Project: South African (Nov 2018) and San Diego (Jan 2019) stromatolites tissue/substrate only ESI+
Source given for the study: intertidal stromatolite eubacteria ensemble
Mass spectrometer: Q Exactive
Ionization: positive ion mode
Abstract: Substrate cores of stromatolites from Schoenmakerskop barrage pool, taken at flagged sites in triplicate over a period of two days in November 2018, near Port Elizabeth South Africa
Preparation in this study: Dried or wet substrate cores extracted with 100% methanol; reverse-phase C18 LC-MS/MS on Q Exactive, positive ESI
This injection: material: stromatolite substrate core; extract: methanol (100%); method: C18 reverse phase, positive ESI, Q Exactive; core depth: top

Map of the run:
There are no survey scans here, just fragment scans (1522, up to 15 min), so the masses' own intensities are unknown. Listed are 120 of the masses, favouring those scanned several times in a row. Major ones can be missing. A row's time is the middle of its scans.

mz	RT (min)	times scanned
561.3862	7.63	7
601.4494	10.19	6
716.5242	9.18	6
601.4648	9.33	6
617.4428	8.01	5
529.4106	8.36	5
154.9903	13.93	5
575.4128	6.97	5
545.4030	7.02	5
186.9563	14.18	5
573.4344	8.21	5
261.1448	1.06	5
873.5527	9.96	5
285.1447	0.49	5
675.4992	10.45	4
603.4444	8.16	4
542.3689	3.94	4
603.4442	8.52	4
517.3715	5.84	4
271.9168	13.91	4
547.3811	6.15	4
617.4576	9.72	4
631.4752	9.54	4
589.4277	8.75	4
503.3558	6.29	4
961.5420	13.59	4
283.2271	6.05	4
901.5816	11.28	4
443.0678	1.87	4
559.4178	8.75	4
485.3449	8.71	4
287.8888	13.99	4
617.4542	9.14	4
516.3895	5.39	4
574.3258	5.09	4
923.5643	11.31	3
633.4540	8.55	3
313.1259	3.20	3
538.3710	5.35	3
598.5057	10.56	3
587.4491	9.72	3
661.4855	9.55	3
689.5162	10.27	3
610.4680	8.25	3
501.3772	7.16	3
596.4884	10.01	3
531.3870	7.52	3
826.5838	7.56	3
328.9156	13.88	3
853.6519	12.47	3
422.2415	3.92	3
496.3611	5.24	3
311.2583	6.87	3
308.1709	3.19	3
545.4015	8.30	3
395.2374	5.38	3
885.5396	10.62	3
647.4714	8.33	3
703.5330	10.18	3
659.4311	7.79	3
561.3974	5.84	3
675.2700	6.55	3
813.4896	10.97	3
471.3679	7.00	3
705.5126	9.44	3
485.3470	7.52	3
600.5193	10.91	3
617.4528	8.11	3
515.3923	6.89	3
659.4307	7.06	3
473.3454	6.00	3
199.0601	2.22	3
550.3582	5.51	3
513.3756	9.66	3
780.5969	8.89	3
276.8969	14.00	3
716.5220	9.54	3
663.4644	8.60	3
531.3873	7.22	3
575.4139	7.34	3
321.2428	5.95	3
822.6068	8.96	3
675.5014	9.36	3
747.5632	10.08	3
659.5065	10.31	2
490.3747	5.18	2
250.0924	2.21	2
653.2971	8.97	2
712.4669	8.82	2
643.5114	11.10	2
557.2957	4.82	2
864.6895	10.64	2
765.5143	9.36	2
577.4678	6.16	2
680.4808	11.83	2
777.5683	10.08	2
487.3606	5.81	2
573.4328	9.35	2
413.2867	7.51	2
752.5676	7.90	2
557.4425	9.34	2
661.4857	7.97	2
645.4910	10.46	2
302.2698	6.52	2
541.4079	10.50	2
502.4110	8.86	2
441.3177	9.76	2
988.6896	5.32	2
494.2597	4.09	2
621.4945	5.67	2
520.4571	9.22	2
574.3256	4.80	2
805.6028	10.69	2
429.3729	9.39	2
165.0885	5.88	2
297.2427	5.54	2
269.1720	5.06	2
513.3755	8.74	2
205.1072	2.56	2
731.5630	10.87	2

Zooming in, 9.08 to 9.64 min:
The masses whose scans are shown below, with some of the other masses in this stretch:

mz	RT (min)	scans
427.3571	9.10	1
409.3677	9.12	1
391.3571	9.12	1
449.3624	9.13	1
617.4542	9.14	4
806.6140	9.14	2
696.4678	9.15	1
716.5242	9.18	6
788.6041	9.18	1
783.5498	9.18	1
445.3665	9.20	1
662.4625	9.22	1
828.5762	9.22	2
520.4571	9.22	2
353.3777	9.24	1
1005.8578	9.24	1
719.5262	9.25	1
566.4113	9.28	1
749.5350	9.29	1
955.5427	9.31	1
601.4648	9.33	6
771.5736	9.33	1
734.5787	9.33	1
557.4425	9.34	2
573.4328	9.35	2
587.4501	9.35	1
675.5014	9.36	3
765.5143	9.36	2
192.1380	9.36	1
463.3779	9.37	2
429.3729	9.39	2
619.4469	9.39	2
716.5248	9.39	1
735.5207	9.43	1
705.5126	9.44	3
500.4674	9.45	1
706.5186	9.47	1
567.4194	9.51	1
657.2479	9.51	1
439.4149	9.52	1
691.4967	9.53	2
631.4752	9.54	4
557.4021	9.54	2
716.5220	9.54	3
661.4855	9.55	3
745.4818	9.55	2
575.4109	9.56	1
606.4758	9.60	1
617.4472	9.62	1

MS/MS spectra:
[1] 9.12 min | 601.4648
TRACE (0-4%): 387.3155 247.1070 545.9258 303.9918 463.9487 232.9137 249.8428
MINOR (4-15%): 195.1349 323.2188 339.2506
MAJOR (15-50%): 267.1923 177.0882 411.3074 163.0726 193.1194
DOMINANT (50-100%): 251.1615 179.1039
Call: Best ion formula, uncertain: C32H66NaO8+. This ion alone may not settle the call. Estimated probability 0.60.
Fragment ions:
  195.1349 = C10H20NaO2+
  267.1923 = C14H28NaO3+
  339.2506 = C18H36NaO4+
  411.3074 = C22H44NaO5+

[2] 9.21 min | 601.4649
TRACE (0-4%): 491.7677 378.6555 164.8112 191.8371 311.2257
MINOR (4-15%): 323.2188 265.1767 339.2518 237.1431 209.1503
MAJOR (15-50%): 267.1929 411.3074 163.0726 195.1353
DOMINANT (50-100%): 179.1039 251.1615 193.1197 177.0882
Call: Tentatively CCCCCCCCCCCCCCCCCCOCCOCCOCCOCCOCCOCCOCCO or a related isomer (C32H66O8, [M+Na]+). This ion alone may not settle the call. Estimated probability 0.51.
Fragment ions:
  195.1353 = C10H20NaO2+
  209.1503 = C11H22NaO2+
  267.1929 = C14H28NaO3+
  339.2518 = C18H36NaO4+
  411.3074 = C22H44NaO5+

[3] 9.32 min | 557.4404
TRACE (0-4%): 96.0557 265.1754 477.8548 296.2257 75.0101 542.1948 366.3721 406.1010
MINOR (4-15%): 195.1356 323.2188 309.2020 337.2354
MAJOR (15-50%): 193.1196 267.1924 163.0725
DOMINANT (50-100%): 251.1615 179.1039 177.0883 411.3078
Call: C30H62NaO7+; most likely C30H62O7 as [M+Na]+. No structure assigned. This ion alone may not settle the call. Estimated probability 0.73.
Fragment ions:
  195.1356 = C10H20NaO2+
  267.1924 = C14H28NaO3+
  411.3078 = C22H44NaO5+

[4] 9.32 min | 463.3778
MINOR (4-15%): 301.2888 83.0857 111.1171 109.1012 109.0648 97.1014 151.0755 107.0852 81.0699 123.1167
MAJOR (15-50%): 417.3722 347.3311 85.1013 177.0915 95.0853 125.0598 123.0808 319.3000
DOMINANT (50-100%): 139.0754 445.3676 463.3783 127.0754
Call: The ion is C29H51O4+. Estimated probability 0.99.
Fragment ions:
  81.0699 = C6H9+
  83.0857 = C6H11+
  85.1013 = C6H13+
  95.0853 = C7H11+
  97.1014 = C7H13+
  107.0852 = C8H11+
  109.0648 = C7H9O+
  109.1012 = C8H13+
  111.1171 = C8H15+
  123.0808 = C8H11O+
  123.1167 = C9H15+
  125.0598 = C7H9O2+
  127.0754 = C7H11O2+
  139.0754 = C8H11O2+
  151.0755 = C9H11O2+
  177.0915 = C11H13O2+
  301.2888 = C22H37+
  319.3000 = C22H39O+
  347.3311 = C24H43O+
  417.3722 = C28H49O2+
  445.3676 = C29H49O3+
  463.3783 = C29H51O4+ precursor

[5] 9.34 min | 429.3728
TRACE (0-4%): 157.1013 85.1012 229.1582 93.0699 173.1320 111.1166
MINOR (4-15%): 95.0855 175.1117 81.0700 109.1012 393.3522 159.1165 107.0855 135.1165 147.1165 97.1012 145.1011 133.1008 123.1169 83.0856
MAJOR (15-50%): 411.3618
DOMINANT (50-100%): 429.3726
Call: Tentatively CCC(CCC(C)C1CCC2C3C(=O)C=C4CC(O)CCC4(C)C3CCC12C)C(C)C or a related isomer (C29H48O2, [M+H]+). Estimated probability 0.50. Class: Steroids and steroid derivatives.
Ranked candidates for C29H48O2 [M+H]+:
  CCC(CCC(C)C1CCC2C3C(=O)C=C4CC(O)CCC4(C)C3CCC12C)C(C)C: 0.24
  6alpha-hydroxystigmast-4-en-3-one, CCC(CCC(C)C1CCC2C3CC(O)C4=CC(=O)CCC4(C)C3CCC12C)C(C)C: 0.10
  CCC(CCC(C)C1CCC2C3C(C=O)=C4CC(O)CCC4(C)C3CCC12C)C(C)C: 0.05
  other: 0.61
Fragment ions:
  81.0700 = C6H9+
  83.0856 = C6H11+
  85.1012 = C6H13+
  93.0699 = C7H9+
  95.0855 = C7H11+
  97.1012 = C7H13+
  107.0855 = C8H11+
  109.1012 = C8H13+
  111.1166 = C8H15+
  123.1169 = C9H15+
  133.1008 = C10H13+
  135.1165 = C10H15+
  145.1011 = C11H13+
  147.1165 = C11H15+
  157.1013 = C12H13+
  159.1165 = C12H15+
  173.1320 = C13H17+
  175.1117 = C12H15O+
  229.1582 = C16H21O+
  393.3522 = C29H45+
  411.3618 = C29H47O+
  429.3726 = C29H49O2+ precursor

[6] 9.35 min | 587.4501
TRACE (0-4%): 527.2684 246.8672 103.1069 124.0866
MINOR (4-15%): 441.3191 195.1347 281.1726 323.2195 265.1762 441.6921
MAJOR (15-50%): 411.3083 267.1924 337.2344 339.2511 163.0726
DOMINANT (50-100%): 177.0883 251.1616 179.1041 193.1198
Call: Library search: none. No confident formula.

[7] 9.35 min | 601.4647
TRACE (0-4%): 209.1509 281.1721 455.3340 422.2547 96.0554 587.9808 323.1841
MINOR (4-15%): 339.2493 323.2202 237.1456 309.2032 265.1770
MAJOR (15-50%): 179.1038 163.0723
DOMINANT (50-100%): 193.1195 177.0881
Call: Best ion formula, uncertain: C32H66NaO8+. This ion alone may not settle the call. Estimated probability 0.52.
Fragment ions:
  339.2493 = C18H36NaO4+

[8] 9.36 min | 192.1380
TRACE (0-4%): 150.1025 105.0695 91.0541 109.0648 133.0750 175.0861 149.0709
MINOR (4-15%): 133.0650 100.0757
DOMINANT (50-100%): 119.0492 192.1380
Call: The ion is C12H18NO+. Estimated probability 1.00. Class: Benzene and substituted derivatives.
Fragment ions:
  100.0757 = C5H10NO+
  119.0492 = C8H7O+
  133.0650 = C9H9O+
  192.1380 = C12H18NO+ precursor

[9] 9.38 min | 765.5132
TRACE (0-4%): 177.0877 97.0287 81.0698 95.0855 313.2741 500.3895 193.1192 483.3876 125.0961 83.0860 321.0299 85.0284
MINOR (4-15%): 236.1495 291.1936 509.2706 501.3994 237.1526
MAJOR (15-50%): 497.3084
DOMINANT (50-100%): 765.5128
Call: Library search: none. No confident formula. Small ions: 125.0961 C8H13O+, 97.0287 C5H5O2+, 95.0855 C7H11+, 85.0284 C4H5O2+, 83.0860 C6H11+, 81.0698 C6H9+.

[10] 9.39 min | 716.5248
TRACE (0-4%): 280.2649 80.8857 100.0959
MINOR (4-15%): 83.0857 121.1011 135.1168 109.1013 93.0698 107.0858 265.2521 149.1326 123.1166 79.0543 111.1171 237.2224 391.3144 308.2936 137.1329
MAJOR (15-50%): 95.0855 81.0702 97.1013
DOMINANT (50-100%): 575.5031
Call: phosphatidylethanolamine; PE 34:2; C39H74NO8P; [M+H]+. Sum composition; the individual chains are not resolved.
Fragment ions:
  79.0543 = C6H7+
  81.0702 = C6H9+
  83.0857 = C6H11+
  93.0698 = C7H9+
  95.0855 = C7H11+
  97.1013 = C7H13+
  107.0858 = C8H11+
  109.1013 = C8H13+
  111.1171 = C8H15+
  121.1011 = C9H13+
  123.1166 = C9H15+
  135.1168 = C10H15+
  137.1329 = C10H17+
  149.1326 = C11H17+
  237.2224 = C16H29O+
  265.2521 = C18H33O+
  308.2936 = C20H38NO+
  575.5031 = C37H67O4+

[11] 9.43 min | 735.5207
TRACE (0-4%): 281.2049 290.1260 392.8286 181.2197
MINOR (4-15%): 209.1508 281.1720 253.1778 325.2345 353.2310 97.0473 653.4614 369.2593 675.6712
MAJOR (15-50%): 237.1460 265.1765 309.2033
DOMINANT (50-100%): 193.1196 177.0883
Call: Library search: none. Ranked ion formulas (unconfirmed): C37H76NaO12+ 0.10.

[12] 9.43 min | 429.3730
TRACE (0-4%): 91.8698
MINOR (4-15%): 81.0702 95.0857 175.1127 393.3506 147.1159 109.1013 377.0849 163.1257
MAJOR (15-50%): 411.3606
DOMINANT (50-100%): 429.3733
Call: The ion is C29H49O2+. Estimated probability 1.00.
Fragment ions:
  81.0702 = C6H9+
  95.0857 = C7H11+
  109.1013 = C8H13+
  147.1159 = C11H15+
  175.1127 = C12H15O+
  393.3506 = C29H45+
  411.3606 = C29H47O+
  429.3733 = C29H49O2+ precursor

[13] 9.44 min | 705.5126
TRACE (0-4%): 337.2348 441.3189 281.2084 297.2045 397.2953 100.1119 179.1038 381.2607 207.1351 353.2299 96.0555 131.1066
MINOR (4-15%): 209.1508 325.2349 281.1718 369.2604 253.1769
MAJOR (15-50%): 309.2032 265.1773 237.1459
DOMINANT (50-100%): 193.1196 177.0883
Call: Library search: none. No confident formula.

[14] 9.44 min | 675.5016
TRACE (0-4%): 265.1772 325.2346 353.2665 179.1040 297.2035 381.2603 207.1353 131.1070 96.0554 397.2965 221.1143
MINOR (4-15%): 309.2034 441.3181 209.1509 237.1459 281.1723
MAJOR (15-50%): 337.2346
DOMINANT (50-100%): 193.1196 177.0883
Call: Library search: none. No confident formula.

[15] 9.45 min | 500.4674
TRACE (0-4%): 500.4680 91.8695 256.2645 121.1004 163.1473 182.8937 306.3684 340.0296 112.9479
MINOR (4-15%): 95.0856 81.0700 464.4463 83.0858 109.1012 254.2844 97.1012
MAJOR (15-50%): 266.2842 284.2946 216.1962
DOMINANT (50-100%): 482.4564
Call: Tentatively the lipid Cer 30:0;O3 (C30H61NO4, [M+H]+). Estimated probability 0.52.
Fragment ions:
  81.0700 = C6H9+
  83.0858 = C6H11+
  95.0856 = C7H11+
  97.1012 = C7H13+
  109.1012 = C8H13+
  216.1962 = C12H26NO2+
  254.2844 = C17H36N+
  266.2842 = C18H36N+
  284.2946 = C18H38NO+
  464.4463 = C30H58NO2+
  482.4564 = C30H60NO3+
  500.4680 = C30H62NO4+ precursor

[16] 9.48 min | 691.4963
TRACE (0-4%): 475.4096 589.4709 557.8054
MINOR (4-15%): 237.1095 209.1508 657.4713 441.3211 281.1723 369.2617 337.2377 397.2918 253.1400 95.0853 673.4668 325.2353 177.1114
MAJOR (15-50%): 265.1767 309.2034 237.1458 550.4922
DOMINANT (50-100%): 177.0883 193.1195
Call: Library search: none. No confident formula. Small ions: 95.0853 C7H11+.

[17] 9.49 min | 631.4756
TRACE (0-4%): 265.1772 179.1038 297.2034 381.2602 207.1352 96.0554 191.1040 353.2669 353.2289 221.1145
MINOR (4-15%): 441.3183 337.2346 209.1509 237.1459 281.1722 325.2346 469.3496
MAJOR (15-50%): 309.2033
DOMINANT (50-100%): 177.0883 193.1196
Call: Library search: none. No confident formula.

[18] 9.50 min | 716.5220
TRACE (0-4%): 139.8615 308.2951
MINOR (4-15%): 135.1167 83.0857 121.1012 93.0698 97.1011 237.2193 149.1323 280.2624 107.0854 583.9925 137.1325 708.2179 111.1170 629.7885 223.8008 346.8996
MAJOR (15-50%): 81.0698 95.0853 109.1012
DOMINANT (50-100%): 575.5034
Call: Level 3: PE 34:2 | C39H74NO8P | [M+H]+.
Fragment ions:
  81.0698 = C6H9+
  83.0857 = C6H11+
  93.0698 = C7H9+
  95.0853 = C7H11+
  97.1011 = C7H13+
  107.0854 = C8H11+
  109.1012 = C8H13+
  111.1170 = C8H15+
  121.1012 = C9H13+
  135.1167 = C10H15+
  137.1325 = C10H17+
  149.1323 = C11H17+
  280.2624 = C18H34NO+
  575.5034 = C37H67O4+

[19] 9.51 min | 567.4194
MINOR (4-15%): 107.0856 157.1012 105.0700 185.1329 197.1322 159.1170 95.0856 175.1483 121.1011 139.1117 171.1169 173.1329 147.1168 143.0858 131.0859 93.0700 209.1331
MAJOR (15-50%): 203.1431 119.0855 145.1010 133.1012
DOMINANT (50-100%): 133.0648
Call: C40H55O2+; most likely C40H54O2 as [M+H]+. No structure assigned. Estimated probability 0.94. Class: Prenol lipids.
Ranked candidates for C40H54O2 [M+H]+:
  3'-Hydroxyechinenone, CC(C=CC=C(C)C=CC1=C(C)CC(O)CC1(C)C)=CC=CC=C(C)C=CC=C(C)C=CC1=C(C)C(=O)CCC1(C)C: 0.17
  4'-hydroxyechinenone, CC(C=CC=C(C)C=CC1=C(C)C(=O)CCC1(C)C)=CC=CC=C(C)C=CC=C(C)C=CC1=C(C)C(O)CCC1(C)C: 0.10
  CC(C=CC=C(C)C=CC1=C(C)C(=O)CCC1(C)C)=CC=CC=C(C)C=CC=C(C)C=CC1=C(C)CCC(O)C1(C)C: 0.04
  other: 0.69
Fragment ions:
  93.0700 = C7H9+
  95.0856 = C7H11+
  105.0700 = C8H9+
  107.0856 = C8H11+
  119.0855 = C9H11+
  121.1011 = C9H13+
  131.0859 = C10H11+
  133.0648 = C9H9O+
  133.1012 = C10H13+
  139.1117 = C9H15O+
  143.0858 = C11H11+
  145.1010 = C11H13+
  147.1168 = C11H15+
  157.1012 = C12H13+
  159.1170 = C12H15+
  171.1169 = C13H15+
  173.1329 = C13H17+
  175.1483 = C13H19+
  185.1329 = C14H17+
  197.1322 = C15H17+
  203.1431 = C14H19O+
  209.1331 = C16H17+

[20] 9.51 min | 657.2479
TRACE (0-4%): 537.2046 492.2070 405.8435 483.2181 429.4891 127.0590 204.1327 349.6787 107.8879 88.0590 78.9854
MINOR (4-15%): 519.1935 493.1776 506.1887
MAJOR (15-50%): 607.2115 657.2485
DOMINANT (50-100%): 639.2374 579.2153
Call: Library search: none. Ranked ion formulas (unconfirmed): C41H37O8+ 0.87. If right, neutral C41H36O8, [M+H]+. If C41H37O8+: fragment formulas: 639.2374 C41H35O7+, 607.2115 C40H31O6+, 579.2153 C39H31O5+, 519.1935 C37H27O3+, 493.1776 C35H25O3+. Mass differences fit H2O to 639.2374.

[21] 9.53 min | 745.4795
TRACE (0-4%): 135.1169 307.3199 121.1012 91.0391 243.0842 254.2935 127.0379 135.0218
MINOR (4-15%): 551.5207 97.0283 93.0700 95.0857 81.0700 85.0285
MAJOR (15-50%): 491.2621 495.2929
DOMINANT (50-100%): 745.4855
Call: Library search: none. No confident formula. Small ions: 135.1169 C10H15+, 121.1012 C9H13+, 95.0857 C7H11+, 93.0700 C7H9+, 91.0391 C3H7O3+, 85.0285 C4H5O2+, 81.0700 C6H9+.

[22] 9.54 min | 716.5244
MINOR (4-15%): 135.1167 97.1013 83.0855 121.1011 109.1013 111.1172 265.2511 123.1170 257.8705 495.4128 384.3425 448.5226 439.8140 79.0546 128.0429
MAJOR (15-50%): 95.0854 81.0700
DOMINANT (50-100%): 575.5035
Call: Fragments are those of a phosphatidylethanolamine. Mass fits PE 34:2, C39H74NO8P, as [M+H]+. Only the total of carbons and double bonds is known.
Fragment ions:
  79.0546 = C6H7+
  81.0700 = C6H9+
  83.0855 = C6H11+
  95.0854 = C7H11+
  97.1013 = C7H13+
  109.1013 = C8H13+
  111.1172 = C8H15+
  121.1011 = C9H13+
  123.1170 = C9H15+
  135.1167 = C10H15+
  575.5035 = C37H67O4+

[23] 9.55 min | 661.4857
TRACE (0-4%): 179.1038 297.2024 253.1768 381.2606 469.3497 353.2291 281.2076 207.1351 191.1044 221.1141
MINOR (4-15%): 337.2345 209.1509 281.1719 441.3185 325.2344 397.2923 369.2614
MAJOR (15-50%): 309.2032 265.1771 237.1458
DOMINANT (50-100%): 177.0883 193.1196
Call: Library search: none. No confident formula.

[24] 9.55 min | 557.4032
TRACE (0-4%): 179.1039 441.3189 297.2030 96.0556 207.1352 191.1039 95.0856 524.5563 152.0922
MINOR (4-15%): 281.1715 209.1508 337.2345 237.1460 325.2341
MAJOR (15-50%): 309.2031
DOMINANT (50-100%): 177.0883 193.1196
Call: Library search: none. Ranked ion formulas (unconfirmed): C29H58NaO8+ 0.44.

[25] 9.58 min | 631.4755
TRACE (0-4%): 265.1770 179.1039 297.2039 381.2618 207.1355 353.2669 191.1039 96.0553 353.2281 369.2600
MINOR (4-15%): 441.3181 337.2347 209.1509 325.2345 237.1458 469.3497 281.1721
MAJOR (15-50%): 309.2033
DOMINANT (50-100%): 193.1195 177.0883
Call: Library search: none. No confident formula.

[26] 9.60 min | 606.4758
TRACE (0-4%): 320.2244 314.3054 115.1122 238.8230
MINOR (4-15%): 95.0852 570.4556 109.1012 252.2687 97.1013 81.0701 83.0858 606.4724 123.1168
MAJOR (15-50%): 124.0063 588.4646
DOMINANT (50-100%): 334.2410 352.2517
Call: C33H68NO6S+; most likely C33H67NO6S as [M+H]+. No structure assigned. Estimated probability 0.85. Class: Fatty Acyls.
Ranked candidates for C33H67NO6S [M+H]+:
  CC(C)CCCCCCCCCCCC(O)C(=O)NC(CS(=O)(=O)O)C(O)CCCCCCCCCCCC(C)C (in silico): 0.07
  CCCCCCCCCCCCCCC(O)C(=O)NC(CS(=O)(=O)O)C(O)CCCCCCCCCCCCCC: 0.04
  other: 0.89
Fragment ions:
  81.0701 = C6H9+
  83.0858 = C6H11+
  95.0852 = C7H11+
  97.1013 = C7H13+
  109.1012 = C8H13+
  123.1168 = C9H15+
  124.0063 = C2H6NO3S+
  252.2687 = C17H34N+
  334.2410 = C17H36NO3S+
  352.2517 = C17H38NO4S+
  570.4556 = C33H64NO4S+
  588.4646 = C33H66NO5S+
  606.4724 = C33H68NO6S+ precursor

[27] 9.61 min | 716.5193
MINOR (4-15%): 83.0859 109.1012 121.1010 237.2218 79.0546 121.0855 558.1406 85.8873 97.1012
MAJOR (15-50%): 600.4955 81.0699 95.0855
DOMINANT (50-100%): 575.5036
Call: PE 34:2, C39H74NO8P, [M+H]+; phosphatidylethanolamine by its class-specific fragments. Only the total of carbons and double bonds is known.
Fragment ions:
  79.0546 = C6H7+
  81.0699 = C6H9+
  83.0859 = C6H11+
  95.0855 = C7H11+
  97.1012 = C7H13+
  109.1012 = C8H13+
  121.0855 = C5H13O3+
  121.1010 = C9H13+
  237.2218 = C16H29O+
  575.5036 = C37H67O4+

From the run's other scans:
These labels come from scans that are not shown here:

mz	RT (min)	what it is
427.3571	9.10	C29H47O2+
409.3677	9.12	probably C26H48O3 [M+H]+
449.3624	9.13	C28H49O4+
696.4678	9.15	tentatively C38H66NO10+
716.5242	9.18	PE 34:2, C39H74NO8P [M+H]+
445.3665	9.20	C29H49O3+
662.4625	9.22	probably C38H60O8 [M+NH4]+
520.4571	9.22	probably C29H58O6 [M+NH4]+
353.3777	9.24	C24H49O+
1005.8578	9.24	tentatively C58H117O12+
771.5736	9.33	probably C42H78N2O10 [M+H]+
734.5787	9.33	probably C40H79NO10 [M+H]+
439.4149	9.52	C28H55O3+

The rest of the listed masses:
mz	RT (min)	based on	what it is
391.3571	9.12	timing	probably [M+H-H2O]+ of the molecule that gives 409.3677 (C26H48O3)
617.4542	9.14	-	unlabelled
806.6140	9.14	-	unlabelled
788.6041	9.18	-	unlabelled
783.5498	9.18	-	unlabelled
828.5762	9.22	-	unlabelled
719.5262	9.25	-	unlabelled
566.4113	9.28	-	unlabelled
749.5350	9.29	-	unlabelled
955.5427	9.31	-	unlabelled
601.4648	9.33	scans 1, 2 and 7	tentatively CCCCCCCCCCCCCCCCCCOCCOCCOCCOCCOCCOCCOCCO or an isomer, C32H66O8 [M+Na]+, usually a lab contaminant
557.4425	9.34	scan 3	probably C30H62O7 [M+Na]+
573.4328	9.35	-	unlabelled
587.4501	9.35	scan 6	unlabelled
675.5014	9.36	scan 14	unlabelled
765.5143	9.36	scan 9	unlabelled
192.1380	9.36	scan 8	C12H18NO+
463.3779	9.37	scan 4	C29H51O4+
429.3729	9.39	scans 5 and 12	tentatively CCC(CCC(C)C1CCC2C3C(=O)C=C4CC(O)CCC4(C)C3CCC12C)C(C)C or an isomer, C29H48O2 [M+H]+
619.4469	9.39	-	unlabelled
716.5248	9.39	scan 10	PE 34:2, C39H74NO8P [M+H]+
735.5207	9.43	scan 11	unlabelled
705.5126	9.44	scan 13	unlabelled
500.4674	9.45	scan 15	tentatively Cer 30:0;O3, C30H61NO4 [M+H]+
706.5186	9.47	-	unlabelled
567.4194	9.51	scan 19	probably C40H54O2 [M+H]+
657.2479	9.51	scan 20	unlabelled
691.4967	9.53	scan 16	unlabelled
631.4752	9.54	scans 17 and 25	unlabelled
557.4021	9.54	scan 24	unlabelled
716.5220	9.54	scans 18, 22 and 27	PE 34:2, C39H74NO8P [M+H]+
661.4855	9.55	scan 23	unlabelled
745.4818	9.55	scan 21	unlabelled
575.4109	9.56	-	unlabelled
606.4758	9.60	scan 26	probably C33H67NO6S [M+H]+
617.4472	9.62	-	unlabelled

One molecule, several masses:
- At 9.12 min, 2 masses probably come from one molecule, C26H48O3: 409.3677 [M+H]+ and 391.3571 [M+H-H2O]+.